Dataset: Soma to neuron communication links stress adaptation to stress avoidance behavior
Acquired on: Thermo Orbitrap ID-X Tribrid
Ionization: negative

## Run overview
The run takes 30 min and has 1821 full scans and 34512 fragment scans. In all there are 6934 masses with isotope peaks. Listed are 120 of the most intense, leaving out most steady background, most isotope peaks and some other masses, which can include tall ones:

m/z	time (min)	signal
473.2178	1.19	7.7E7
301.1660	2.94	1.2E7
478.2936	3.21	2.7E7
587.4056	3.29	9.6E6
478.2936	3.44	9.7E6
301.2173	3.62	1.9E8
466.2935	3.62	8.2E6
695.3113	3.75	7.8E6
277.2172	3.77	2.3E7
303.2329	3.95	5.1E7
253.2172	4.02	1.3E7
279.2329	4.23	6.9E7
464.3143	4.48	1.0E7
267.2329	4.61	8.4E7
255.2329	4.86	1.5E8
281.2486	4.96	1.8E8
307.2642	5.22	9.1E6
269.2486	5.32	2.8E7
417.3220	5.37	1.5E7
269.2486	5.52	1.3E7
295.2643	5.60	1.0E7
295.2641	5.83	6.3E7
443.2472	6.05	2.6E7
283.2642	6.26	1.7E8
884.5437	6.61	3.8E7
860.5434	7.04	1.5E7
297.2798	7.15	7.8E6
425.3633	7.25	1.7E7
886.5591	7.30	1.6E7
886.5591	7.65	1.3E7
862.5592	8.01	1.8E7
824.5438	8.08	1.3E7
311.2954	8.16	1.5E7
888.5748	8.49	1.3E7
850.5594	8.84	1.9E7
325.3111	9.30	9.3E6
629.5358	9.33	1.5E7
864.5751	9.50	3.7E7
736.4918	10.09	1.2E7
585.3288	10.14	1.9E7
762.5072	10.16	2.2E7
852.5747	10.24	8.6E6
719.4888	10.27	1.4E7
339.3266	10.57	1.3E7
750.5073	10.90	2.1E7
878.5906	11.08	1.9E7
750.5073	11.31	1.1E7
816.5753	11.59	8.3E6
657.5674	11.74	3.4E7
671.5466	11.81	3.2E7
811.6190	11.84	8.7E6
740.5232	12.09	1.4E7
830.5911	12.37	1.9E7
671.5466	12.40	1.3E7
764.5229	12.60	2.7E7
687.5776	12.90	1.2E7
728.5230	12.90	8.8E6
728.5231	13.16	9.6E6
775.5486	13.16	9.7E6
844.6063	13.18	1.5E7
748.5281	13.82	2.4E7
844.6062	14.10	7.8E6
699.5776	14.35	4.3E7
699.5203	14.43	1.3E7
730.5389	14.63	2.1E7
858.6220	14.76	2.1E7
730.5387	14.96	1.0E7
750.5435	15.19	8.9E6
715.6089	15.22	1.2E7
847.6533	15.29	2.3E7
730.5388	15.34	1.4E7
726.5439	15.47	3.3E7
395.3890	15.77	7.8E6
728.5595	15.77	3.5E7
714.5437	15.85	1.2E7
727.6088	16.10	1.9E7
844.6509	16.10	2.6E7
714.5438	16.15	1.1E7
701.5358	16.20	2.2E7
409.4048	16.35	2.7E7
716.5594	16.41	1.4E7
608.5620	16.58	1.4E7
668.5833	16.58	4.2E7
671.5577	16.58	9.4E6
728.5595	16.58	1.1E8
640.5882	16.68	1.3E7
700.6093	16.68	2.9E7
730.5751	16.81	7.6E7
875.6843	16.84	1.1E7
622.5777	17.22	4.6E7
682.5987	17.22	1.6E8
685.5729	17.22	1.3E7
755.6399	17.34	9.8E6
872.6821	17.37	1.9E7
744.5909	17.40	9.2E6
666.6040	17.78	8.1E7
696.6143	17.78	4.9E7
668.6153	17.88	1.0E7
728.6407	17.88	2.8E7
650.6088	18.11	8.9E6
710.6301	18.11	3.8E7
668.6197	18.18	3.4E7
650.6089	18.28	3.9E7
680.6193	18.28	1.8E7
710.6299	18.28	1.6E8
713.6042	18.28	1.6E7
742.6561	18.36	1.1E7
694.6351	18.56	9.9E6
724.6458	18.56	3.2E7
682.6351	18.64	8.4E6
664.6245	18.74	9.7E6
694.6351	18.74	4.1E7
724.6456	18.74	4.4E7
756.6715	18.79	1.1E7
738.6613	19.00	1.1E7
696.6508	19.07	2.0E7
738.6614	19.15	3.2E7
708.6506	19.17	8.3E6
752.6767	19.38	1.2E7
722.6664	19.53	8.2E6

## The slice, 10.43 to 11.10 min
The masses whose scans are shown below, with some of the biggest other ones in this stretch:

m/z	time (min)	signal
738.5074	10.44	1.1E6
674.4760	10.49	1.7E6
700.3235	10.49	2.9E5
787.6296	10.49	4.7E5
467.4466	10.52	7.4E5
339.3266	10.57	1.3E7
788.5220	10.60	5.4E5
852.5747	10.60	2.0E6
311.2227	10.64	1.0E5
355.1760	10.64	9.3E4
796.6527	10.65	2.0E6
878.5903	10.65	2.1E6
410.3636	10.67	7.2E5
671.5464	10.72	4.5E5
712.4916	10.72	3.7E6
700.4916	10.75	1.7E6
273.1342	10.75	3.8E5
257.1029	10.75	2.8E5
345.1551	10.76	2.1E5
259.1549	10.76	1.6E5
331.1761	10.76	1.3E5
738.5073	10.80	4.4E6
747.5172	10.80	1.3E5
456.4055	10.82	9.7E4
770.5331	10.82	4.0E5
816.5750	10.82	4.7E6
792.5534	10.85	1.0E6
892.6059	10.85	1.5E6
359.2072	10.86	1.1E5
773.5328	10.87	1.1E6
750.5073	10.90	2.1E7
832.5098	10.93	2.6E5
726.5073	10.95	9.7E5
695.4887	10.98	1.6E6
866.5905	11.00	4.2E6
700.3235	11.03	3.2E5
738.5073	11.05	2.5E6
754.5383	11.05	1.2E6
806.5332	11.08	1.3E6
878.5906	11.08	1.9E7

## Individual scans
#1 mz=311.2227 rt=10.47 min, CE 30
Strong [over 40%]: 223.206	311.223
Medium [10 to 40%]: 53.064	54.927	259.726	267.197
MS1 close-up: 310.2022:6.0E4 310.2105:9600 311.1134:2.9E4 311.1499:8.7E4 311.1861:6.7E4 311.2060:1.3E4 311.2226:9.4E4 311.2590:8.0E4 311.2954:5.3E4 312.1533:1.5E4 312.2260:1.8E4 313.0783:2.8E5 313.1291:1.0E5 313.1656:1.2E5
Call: Tentative composition C18H31O4-. Possibly formed in the source. The spectrum may be mixed.

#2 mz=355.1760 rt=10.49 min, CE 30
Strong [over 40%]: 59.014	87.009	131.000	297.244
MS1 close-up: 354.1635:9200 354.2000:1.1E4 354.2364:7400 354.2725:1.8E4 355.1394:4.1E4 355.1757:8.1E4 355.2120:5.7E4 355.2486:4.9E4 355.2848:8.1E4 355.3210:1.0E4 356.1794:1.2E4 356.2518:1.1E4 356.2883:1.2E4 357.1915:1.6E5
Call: Tentative composition C18H27O7-. Confidence 0.51. The spectrum may be mixed.
Fragment ions: 87.009 C3H3O3-; 59.014 C2H3O2-

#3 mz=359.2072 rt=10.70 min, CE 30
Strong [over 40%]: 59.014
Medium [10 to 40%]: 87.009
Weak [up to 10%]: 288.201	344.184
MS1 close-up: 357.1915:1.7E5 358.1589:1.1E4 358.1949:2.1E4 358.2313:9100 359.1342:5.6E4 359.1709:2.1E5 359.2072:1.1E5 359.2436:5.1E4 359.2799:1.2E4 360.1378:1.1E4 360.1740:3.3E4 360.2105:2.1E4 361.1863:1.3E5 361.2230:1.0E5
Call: The ion is C18H31O7-. Confidence 0.97.
Fragment ions: 87.009 C3H3O3-; 59.014 C2H3O2-

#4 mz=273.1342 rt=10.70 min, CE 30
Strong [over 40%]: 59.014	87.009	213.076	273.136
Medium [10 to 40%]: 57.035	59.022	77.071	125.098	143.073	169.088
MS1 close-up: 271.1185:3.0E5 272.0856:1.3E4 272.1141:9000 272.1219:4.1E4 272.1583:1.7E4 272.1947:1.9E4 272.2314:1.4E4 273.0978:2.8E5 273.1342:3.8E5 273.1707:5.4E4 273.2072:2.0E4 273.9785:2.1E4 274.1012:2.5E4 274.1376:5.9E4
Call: The ion is C13H21O6-. Confidence 1.00.
Fragment ions: 273.136 precursor; 213.076 C10H13O5-; 169.088 C9H13O3-; 125.098 C8H13O-; 87.009 C3H3O3-; 59.014 C2H3O2-; 57.035 C3H5O-

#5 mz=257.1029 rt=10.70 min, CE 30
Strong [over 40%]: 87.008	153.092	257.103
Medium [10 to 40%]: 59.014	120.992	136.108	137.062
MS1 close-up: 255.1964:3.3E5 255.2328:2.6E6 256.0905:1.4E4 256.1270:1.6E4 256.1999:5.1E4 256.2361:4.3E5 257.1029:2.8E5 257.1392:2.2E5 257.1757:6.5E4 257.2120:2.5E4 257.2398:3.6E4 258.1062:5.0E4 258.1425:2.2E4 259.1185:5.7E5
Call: The ion is C12H17O6-. Confidence 0.98.
Fragment ions: 257.103 precursor; 153.092 C9H13O2-; 87.008 C3H3O3-; 59.014 C2H3O2-

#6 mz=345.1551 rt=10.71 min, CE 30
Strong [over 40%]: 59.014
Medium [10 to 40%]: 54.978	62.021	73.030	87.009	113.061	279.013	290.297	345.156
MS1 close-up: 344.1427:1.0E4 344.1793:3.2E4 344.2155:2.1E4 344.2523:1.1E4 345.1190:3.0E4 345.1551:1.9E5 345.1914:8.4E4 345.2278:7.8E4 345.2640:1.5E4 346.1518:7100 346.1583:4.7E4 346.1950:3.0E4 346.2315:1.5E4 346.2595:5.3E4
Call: The ion is C16H25O8-. Confidence 0.97.
Fragment ions: 345.156 precursor; 113.061 C6H9O2-; 87.009 C3H3O3-; 73.030 C3H5O2-; 59.014 C2H3O2-

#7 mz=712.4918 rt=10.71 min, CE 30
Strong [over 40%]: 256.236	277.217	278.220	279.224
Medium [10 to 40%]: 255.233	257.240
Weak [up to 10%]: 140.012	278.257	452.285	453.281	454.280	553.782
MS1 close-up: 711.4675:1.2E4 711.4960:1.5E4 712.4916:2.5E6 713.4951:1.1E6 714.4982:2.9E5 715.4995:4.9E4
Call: phosphatidylethanolamine; PE 16:0_18:3; C39H72NO8P; [M-H]-.
Fragment ions: 277.217 C18H29O2-; 255.233 C16H31O2-; 140.012 C2H7NO4P-

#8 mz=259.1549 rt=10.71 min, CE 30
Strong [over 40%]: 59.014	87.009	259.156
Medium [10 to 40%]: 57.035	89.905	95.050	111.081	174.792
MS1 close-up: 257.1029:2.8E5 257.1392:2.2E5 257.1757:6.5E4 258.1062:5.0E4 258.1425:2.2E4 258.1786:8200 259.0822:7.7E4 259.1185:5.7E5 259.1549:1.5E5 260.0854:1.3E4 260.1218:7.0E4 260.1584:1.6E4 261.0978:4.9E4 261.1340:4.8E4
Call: The ion is C13H23O5-. Confidence 0.99.
Fragment ions: 259.156 precursor; 111.081 C7H11O-; 95.050 C6H7O-; 87.009 C3H3O3-; 59.014 C2H3O2-; 57.035 C3H5O-

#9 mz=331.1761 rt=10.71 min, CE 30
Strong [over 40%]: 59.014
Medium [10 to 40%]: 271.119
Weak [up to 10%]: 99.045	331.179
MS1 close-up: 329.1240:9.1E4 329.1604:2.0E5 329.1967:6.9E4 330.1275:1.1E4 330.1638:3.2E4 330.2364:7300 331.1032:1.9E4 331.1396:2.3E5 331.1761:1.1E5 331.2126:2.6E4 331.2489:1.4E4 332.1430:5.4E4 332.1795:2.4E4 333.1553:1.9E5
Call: The ion is C16H27O7-. Confidence 0.98.
Fragment ions: 331.179 precursor; 271.119 C13H19O6-; 99.045 C5H7O2-; 59.014 C2H3O2-

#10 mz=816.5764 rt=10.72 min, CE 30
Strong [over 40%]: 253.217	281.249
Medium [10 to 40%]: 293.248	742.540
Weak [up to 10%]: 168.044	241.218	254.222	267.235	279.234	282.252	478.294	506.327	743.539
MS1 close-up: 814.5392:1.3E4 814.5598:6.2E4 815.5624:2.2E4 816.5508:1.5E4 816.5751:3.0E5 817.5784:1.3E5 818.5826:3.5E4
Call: phosphatidylcholine; PC 16:1_18:1; C42H80NO8P; [M+CH3COO]-.
Fragment ions: 742.540 C41H77NO8P-; 293.248 C19H33O2-; 281.249 C18H33O2-; 253.217 C16H29O2-; 241.218 C15H29O2-; 168.044 C4H11NO4P-

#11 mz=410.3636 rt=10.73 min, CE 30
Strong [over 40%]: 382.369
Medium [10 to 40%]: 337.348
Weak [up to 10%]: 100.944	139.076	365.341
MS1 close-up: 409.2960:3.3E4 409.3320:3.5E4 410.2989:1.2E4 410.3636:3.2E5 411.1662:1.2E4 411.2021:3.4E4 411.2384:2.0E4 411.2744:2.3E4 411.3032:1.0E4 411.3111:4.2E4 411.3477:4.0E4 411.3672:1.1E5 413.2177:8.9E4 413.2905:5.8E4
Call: The ion is C25H48NO3-. Confidence 0.94.
Fragment ions: 382.369 C24H48NO2-; 365.341 C24H45O2-; 337.348 C23H45O-; 139.076 C8H11O2-

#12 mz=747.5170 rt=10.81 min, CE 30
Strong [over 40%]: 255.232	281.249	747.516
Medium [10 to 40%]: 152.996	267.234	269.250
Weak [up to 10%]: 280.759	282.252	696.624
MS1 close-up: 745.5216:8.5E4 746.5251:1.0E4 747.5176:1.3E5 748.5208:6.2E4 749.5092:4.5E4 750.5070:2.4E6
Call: [M-H]- of PG 34:1, C40H77O10P (rule-based lipid annotation).
Fragment ions: 747.516 precursor; 281.249 C18H33O2-; 267.234 C17H31O2-; 255.232 C16H31O2-; 152.996 C3H6O5P-

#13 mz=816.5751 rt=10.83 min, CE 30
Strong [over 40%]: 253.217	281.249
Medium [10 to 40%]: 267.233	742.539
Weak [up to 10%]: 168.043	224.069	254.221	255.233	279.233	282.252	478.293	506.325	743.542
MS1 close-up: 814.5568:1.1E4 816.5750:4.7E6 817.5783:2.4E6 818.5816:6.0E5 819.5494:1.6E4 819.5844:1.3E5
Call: phosphatidylcholine; PC 34:2; C42H80NO8P; [M+CH3COO]-.
Fragment ions: 742.539 C41H77NO8P-; 506.325 C25H49NO7P-; 281.249 C18H33O2-; 279.233 C18H31O2-; 267.233 C17H31O2-; 253.217 C16H29O2-; 168.043 C4H11NO4P-

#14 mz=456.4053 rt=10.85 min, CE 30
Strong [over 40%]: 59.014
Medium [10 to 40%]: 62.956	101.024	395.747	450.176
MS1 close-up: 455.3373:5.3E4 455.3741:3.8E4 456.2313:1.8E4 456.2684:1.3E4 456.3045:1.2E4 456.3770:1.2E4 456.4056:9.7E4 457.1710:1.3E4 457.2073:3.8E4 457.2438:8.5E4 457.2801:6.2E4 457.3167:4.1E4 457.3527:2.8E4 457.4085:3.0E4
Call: The ion is C27H54NO4-. Confidence 0.96.
Fragment ions: 101.024 C4H5O3-; 59.014 C2H3O2-

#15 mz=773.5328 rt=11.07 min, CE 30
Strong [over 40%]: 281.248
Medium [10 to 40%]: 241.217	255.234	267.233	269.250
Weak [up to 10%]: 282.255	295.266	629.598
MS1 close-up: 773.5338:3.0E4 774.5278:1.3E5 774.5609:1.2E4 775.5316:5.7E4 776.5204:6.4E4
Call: Tentative composition C42H78O10P-.
Fragment ions: 281.248 C18H33O2-; 269.250 C17H33O2-; 267.233 C17H31O2-; 255.234 C16H31O2-; 241.217 C15H29O2-

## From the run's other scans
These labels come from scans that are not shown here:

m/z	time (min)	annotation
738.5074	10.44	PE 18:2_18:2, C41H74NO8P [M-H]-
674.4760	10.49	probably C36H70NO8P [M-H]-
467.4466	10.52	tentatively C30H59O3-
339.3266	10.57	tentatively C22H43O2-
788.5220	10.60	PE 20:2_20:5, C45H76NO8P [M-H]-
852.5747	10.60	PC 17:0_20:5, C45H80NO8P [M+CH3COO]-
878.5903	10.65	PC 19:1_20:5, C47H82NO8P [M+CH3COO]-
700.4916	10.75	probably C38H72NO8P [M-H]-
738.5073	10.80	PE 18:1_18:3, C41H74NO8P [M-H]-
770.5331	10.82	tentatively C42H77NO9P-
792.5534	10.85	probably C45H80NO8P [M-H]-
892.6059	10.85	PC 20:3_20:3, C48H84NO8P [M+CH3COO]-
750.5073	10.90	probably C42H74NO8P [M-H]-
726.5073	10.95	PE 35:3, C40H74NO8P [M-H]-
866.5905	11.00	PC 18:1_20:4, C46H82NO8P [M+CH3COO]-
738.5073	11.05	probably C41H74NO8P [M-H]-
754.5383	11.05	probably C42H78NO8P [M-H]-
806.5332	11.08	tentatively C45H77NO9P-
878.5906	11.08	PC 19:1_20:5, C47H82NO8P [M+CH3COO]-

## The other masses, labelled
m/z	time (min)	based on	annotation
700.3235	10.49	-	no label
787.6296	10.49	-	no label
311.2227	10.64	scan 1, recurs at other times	tentatively C18H31O4- (the spectrum may be mixed) (perhaps background, or a peak's tail)
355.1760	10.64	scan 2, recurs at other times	tentatively C18H27O7- (the spectrum may be mixed) (perhaps background, or a peak's tail)
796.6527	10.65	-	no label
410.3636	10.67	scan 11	C25H48NO3-
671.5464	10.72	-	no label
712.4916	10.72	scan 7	PE 16:0_18:3, C39H72NO8P [M-H]-
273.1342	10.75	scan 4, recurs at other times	C13H21O6- (perhaps background, or a peak's tail)
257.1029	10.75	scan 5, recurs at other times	C12H17O6- (perhaps background, or a peak's tail)
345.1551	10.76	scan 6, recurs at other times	C16H25O8- (perhaps background, or a peak's tail)
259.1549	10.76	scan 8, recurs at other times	C13H23O5- (perhaps background, or a peak's tail)
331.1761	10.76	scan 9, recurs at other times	C16H27O7- (perhaps background, or a peak's tail)
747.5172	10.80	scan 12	PG 34:1 or its isomer BMP, C40H77O10P [M-H]-
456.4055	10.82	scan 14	C27H54NO4-
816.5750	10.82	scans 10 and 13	PC 16:1_18:1, C42H80NO8P [M+CH3COO]-
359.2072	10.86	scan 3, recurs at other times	C18H31O7- (perhaps background, or a peak's tail)
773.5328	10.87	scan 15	tentatively C42H78O10P-
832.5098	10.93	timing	probably [M-H+CH3COONa]- of the molecule that gives 750.5073 (C42H74NO8P)
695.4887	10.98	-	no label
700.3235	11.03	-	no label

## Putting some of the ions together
- At 10.90 min, 2 masses probably come from one molecule, C42H74NO8P: 750.5073 [M-H]- and 832.5098 [M-H+CH3COONa]-.